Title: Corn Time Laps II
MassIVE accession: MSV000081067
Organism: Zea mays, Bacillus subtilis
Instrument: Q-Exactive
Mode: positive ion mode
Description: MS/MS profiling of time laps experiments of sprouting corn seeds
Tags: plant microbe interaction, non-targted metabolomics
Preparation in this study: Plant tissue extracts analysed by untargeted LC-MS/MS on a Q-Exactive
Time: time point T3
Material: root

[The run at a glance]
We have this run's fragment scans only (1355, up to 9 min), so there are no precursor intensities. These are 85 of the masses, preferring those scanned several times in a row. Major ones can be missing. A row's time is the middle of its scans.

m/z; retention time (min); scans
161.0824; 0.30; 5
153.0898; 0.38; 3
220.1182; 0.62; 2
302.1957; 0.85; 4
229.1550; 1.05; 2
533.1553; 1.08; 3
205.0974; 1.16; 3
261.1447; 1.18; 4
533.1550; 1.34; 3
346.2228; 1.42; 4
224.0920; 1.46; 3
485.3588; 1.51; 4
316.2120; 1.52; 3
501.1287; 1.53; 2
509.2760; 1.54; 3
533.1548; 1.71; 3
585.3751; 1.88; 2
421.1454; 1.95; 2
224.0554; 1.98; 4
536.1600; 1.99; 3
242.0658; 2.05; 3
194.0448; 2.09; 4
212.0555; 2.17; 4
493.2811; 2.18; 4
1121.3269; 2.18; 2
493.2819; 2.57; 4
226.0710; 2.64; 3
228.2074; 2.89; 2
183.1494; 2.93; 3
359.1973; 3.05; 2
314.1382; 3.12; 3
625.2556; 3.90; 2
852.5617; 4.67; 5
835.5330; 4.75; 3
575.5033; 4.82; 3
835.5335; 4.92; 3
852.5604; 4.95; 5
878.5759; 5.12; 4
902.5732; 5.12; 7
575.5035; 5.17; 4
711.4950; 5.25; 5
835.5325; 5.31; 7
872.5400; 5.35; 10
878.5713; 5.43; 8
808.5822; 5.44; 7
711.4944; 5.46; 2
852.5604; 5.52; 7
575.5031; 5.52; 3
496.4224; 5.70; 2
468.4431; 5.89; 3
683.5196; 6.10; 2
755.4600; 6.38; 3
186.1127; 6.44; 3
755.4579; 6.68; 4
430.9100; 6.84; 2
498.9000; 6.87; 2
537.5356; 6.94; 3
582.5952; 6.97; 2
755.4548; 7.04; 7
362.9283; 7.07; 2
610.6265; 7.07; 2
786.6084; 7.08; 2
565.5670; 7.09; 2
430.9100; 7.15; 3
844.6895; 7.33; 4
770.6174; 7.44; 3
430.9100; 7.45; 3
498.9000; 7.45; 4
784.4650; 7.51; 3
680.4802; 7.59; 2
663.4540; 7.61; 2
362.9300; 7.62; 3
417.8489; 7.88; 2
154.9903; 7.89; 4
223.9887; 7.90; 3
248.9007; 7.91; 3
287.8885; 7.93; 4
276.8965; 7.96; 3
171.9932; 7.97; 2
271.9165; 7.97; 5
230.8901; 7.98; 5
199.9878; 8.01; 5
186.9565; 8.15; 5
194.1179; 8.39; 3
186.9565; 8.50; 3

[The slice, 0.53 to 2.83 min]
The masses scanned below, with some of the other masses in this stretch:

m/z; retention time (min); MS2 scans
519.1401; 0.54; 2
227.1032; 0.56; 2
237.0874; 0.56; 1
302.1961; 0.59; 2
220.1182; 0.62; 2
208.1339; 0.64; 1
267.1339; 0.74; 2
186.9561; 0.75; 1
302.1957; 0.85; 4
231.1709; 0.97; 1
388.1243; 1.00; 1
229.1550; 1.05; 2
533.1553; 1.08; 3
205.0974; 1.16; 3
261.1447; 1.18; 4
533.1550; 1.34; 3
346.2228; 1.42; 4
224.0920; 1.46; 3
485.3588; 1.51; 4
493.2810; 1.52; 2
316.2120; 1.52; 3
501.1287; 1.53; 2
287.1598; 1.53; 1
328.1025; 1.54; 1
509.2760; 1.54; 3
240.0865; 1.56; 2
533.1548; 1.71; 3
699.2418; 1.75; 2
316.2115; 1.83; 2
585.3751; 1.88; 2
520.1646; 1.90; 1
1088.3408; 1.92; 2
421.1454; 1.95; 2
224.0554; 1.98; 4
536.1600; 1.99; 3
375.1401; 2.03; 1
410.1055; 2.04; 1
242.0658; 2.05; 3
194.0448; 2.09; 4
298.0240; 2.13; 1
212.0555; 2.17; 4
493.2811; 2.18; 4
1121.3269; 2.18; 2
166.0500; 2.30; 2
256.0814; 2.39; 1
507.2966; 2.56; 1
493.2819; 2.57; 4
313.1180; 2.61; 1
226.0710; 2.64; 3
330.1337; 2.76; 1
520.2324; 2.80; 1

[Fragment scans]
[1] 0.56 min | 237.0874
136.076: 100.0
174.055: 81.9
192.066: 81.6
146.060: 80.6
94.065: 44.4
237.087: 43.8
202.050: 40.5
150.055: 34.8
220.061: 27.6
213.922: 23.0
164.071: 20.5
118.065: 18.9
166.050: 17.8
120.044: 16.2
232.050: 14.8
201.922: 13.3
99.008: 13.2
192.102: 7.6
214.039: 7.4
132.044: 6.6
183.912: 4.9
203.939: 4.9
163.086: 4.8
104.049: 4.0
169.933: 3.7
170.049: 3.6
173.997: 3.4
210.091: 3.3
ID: Formylkynurenine, C11H12N2O4, [M+H]+, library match (level 2). SMILES NC(CC(=O)c1ccccc1NC=O)C(=O)O.
Fragment ions: 237.087 = C11H13N2O4+ (precursor); 220.061 = C11H10NO4+ (NH3 lost); 202.050 = C11H8NO3+ (H2O + NH3 lost); 192.066 = C10H10NO3+ (CH3NO lost); 174.055 = C10H8NO2+ (CH5NO2 lost); 164.071 = C9H10NO2+ (piece *CC(=O)c1ccccc1NC=O); 163.086 = C9H11N2O+ (C2H2O3 lost); 150.055 = C8H8NO2+ (piece *C(=O)c1ccccc1NC=O); 146.060 = C9H8NO+ (C2H5NO3 lost); 136.076 = C8H10NO+ (C3H3NO3 lost); 132.044 = C8H6NO+ (C3H7NO3 lost); 120.044 = C7H6NO+ (piece *c1ccccc1NC=O); 118.065 = C8H8N+ (C3H5NO4 lost); 104.049 = C7H6N+ (C4H7NO4 lost); 99.008 = C4H3O3+ (C7H10N2O lost); 94.065 = C6H8N+ (C5H5NO4 lost)

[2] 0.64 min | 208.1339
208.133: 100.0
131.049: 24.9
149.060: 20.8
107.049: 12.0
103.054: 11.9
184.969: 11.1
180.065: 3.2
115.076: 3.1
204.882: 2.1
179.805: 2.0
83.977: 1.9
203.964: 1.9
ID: The ion is C12H18NO2+. (p = 1.00).
Fragment ions: 208.133 = C12H18NO2+ (precursor); 149.060 = C9H9O2+ (C3H9N lost); 131.049 = C9H7O+; 115.076 = C6H11O2+ (C6H7N lost); 107.049 = C7H7O+ (C5H11NO lost); 103.054 = C8H7+ (C4H11NO2 lost)

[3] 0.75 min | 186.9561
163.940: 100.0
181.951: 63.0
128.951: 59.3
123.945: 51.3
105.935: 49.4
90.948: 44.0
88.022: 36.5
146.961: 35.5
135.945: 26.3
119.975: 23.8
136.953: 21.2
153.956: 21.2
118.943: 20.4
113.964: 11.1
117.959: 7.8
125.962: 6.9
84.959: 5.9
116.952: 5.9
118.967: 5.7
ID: Reads as inorganic or metal-containing ion. (p = 0.80)

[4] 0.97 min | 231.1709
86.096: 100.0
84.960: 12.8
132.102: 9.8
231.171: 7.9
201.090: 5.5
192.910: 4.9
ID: Likely formula C11H22N2O3 ([M+H]+, ion C11H23N2O3+). (p = 0.98).
Fragment ions: 231.171 = C11H23N2O3+ (precursor); 132.102 = C6H14NO2+ (C5H9NO lost); 86.096 = C5H12N+ (C6H11NO3 lost)

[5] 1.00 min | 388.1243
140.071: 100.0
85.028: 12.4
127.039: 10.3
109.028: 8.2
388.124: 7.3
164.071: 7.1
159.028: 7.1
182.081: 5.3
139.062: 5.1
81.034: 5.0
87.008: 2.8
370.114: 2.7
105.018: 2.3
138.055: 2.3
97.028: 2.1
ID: The ion is C16H22NO10+. (p = 0.99).
Fragment ions: 388.124 = C16H22NO10+ (precursor); 182.081 = C9H12NO3+; 164.071 = C9H10NO2+; 159.028 = C6H7O5+; 140.071 = C7H10NO2+; 127.039 = C6H7O3+; 109.028 = C6H5O2+; 85.028 = C4H5O2+; 81.034 = C5H5O+

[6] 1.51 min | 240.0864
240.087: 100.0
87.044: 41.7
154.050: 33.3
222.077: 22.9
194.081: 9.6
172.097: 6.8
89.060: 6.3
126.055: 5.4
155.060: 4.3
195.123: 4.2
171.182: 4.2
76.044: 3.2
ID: Likely formula C11H13NO5 ([M+H]+, ion C11H14NO5+). (p = 0.83).
Fragment ions: 240.087 = C11H14NO5+ (precursor); 222.077 = C11H12NO4+ (H2O lost); 194.081 = C10H12NO3+ (CH2O2 lost); 154.050 = C7H8NO3+ (C4H6O2 lost); 126.055 = C6H8NO2+ (C5H6O3 lost); 89.060 = C4H9O2+ (C7H5NO3 lost); 87.044 = C4H7O2+ (C7H7NO3 lost)

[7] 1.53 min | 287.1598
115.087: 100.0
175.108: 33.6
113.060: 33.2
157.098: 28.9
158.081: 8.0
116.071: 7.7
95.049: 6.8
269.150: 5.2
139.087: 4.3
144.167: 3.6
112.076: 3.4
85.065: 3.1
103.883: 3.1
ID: Likely formula C13H22N2O5 ([M+H]+, ion C13H23N2O5+). (p = 0.99).
Fragment ions: 269.150 = C13H21N2O4+ (H2O lost); 175.108 = C7H15N2O3+ (C6H8O2 lost); 158.081 = C7H12NO3+ (C6H11NO2 lost); 157.098 = C7H13N2O2+ (C6H10O3 lost); 139.087 = C7H11N2O+ (C6H12O4 lost); 116.071 = C5H10NO2+ (C8H13NO3 lost); 115.087 = C5H11N2O+ (C8H12O4 lost); 113.060 = C6H9O2+ (C7H14N2O3 lost); 95.049 = C6H7O+ (C7H16N2O4 lost)
Structure candidates for C13H22N2O5 [M+H]+, most likely first: CC(=O)NC(CCCNC(=O)C=C(C)CCO)C(=O)O (in silico): 16%; CC(=O)CCCC(=O)NCCCC(NC(C)=O)C(=O)O (in silico): 3%; not listed: 81%

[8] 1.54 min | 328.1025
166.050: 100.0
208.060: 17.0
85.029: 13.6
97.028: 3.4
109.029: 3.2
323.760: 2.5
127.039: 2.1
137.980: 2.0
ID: Likely formula C14H17NO8 ([M+H]+, ion C14H18NO8+). (p = 0.99).
Fragment ions: 208.060 = C10H10NO4+ (C4H8O4 lost); 166.050 = C8H8NO3+ (C6H10O5 lost); 85.029 = C4H5O2+
Structure candidates for C14H17NO8 [M+H]+, most likely first: COc1ccc2c(c1)oc(=O)n2C1OC(CO)C(O)C(O)C1O: 28%; COc1ccc(N2C(=O)OC3C(O)C(O)C(CO)OC32)c(O)c1: 17%; not listed: 55%

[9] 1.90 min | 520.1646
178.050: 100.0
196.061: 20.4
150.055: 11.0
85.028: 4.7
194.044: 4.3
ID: The ion is C21H30NO14+. (p = 1.00).
Fragment ions: 196.061 = C9H10NO4+; 194.044 = C9H8NO4+; 178.050 = C9H8NO3+; 150.055 = C8H8NO2+; 85.028 = C4H5O2+

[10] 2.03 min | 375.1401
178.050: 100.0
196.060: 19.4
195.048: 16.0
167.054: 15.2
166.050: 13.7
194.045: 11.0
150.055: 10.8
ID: C15H19NO9, [M+NH4]+: HMBOA + O-Hex or an isomer (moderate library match). c12ccc(OC)cc1OC(OC1OC(CO)C(O)C(O)C1O)C(=O)N2.
Fragment ions: 196.060 = C9H10NO4+ (C6H13NO5 lost); 178.050 = C9H8NO3+ (C6H15NO6 lost); 150.055 = C8H8NO2+

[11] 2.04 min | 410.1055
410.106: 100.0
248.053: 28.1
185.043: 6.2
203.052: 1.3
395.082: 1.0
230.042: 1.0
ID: The ion is C16H21NNaO10+. May be an in-source fragment. (p = 0.98).
Fragment ions: 410.106 = C16H21NNaO10+ (precursor); 248.053 = C10H11NNaO5+ (C6H10O5 lost); 203.052 = C6H12NaO6+; 185.043 = C6H10NaO5+

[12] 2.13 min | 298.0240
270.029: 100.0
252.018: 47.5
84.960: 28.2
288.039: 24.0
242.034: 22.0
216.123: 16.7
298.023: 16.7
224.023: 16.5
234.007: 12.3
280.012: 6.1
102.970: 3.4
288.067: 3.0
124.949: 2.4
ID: Mass differences fit CO to 270.029, CH2O2 to 252.018, C2H2O3 to 224.023.

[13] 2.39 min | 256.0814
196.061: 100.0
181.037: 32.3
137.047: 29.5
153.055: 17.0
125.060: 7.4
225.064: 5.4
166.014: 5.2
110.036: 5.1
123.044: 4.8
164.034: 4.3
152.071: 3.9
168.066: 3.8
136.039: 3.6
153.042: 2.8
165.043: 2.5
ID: Likely formula C11H13NO6 ([M+H]+, ion C11H14NO6+). (p = 0.98).
Fragment ions: 196.061 = C9H10NO4+ (C2H4O2 lost); 181.037 = C8H7NO4+•; 166.014 = C7H4NO4+ (C4H10O2 lost); 164.034 = C8H6NO3+ (C3H8O3 lost); 153.055 = C8H9O3+ (C3H5NO3 lost); 137.047 = C7H7NO2+•; 125.060 = C7H9O2+ (C4H5NO4 lost); 123.044 = C7H7O2+ (C4H7NO4 lost)

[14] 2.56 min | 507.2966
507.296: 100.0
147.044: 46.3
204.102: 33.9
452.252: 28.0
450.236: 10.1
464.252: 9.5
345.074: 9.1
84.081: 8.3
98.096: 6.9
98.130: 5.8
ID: Likely formula C29H38N4O4 ([M+H]+, ion C29H39N4O4+). (p = 0.97).
Fragment ions: 507.296 = C29H39N4O4+ (precursor); 204.102 = C12H14NO2+; 147.044 = C9H7O2+; 98.096 = C6H12N+; 84.081 = C5H10N+
Structure candidates for C29H38N4O4 [M+H]+, most likely first: O=C1CC(c2ccc(O)cc2)N2CCCN(CCCCN(C(=O)C=Cc3ccc(O)cc3)CCCN1)C2 (in silico): 19%; not listed: 81%

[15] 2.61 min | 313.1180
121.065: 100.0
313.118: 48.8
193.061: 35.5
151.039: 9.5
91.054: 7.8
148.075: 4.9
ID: Likely formula C17H16N2O4 ([M+H]+, ion C17H17N2O4+). (p = 0.92).
Fragment ions: 313.118 = C17H17N2O4+ (precursor); 193.061 = C9H9N2O3+ (C8H8O lost); 151.039 = C8H7O3+ (C9H10N2O lost); 148.075 = C9H10NO+ (C8H7NO3 lost); 121.065 = C8H9O+ (C9H8N2O3 lost); 91.054 = C7H7+
Structure candidates for C17H16N2O4 [M+H]+, most likely first: COc1cccc(CNC(=O)Cn2c(=O)oc3ccccc32)c1: 28%; not listed: 72%

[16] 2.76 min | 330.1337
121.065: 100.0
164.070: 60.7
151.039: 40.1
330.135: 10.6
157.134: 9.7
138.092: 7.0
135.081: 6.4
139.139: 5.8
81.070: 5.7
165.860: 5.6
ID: Likely formula C18H19NO5 ([M+H]+, ion C18H20NO5+). (p = 0.87).
Fragment ions: 330.135 = C18H20NO5+ (precursor); 164.070 = C9H10NO2+ (C9H10O3 lost); 151.039 = C8H7O3+ (C10H13NO2 lost); 138.092 = C8H12NO+ (C10H8O4 lost); 135.081 = C9H11O+ (C9H9NO4 lost); 121.065 = C8H9O+; 81.070 = C6H9+

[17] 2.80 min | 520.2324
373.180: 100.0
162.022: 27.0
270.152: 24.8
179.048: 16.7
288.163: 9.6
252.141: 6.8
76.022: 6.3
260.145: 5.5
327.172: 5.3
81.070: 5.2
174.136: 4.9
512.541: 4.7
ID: Likely formula C22H37N3O9S ([M+H]+, ion C22H38N3O9S+). (p = 0.91). Class: Carboxylic acids and derivatives.
Fragment ions: 373.180 = C17H29N2O5S+ (C5H9NO4 lost); 327.172 = C19H23N2O3+; 288.163 = C14H26NO3S+; 270.152 = C14H24NO2S+; 252.141 = C14H22NOS+; 162.022 = C5H8NO3S+; 81.070 = C6H9+; 76.022 = C2H6NS+

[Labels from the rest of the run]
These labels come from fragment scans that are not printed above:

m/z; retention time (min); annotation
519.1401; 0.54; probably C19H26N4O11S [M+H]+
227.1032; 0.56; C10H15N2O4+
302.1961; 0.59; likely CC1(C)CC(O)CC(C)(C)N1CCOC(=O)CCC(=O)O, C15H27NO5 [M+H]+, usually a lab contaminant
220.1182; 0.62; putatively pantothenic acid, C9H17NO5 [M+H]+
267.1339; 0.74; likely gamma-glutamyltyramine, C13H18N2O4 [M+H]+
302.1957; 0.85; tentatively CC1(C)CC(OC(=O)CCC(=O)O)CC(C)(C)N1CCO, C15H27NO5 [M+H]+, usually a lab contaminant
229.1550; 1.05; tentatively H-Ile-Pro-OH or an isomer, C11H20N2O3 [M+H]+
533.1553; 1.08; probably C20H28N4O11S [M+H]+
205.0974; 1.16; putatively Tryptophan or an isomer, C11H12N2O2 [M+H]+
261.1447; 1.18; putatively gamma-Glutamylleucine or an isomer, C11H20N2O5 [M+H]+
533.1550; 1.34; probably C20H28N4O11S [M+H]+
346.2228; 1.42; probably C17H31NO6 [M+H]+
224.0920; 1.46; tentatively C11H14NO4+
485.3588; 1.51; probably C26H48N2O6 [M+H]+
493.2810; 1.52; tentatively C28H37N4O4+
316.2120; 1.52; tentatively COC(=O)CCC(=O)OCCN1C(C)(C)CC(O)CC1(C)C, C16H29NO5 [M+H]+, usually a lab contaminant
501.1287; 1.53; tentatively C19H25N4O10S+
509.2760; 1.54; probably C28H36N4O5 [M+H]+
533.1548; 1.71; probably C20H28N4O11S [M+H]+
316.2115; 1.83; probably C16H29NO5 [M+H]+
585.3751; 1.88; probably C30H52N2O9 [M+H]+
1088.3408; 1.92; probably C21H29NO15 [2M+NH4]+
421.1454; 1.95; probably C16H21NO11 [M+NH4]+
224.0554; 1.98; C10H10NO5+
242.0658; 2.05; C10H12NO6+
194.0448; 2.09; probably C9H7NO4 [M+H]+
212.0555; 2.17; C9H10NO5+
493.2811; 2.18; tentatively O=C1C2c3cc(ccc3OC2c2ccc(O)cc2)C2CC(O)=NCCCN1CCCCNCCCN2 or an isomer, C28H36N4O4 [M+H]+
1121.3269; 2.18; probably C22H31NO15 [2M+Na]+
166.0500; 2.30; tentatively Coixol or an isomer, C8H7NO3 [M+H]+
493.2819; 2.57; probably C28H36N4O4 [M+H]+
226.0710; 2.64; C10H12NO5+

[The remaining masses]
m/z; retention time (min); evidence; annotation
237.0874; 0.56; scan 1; putatively Formylkynurenine, C11H12N2O4 [M+H]+
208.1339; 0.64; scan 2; C12H18NO2+
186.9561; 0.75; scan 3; probably an inorganic or metal-containing ion
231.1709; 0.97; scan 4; probably C11H22N2O3 [M+H]+
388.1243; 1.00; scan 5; C16H22NO10+
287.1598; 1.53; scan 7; probably C13H22N2O5 [M+H]+
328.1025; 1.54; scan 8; probably C14H17NO8 [M+H]+
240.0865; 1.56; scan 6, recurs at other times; probably C11H13NO5 [M+H]+ (perhaps background, or a peak's tail)
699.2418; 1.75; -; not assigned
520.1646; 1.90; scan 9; C21H30NO14+
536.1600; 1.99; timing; probably [M+H]+ of the molecule that gives 1088.3408 (C21H29NO15)
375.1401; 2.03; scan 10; tentatively HMBOA + O-Hex or an isomer, C15H19NO9 [M+NH4]+
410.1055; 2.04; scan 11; C16H21NNaO10+
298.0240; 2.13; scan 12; not assigned
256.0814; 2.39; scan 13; probably C11H13NO6 [M+H]+
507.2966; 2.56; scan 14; probably C29H38N4O4 [M+H]+
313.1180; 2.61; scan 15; probably C17H16N2O4 [M+H]+
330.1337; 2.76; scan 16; probably C18H19NO5 [M+H]+
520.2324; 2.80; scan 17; probably C22H37N3O9S [M+H]+

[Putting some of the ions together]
- At 1.92 min, 2 masses probably come from one molecule, C21H29NO15: 1088.3408 [2M+NH4]+ and 536.1600 [M+H]+.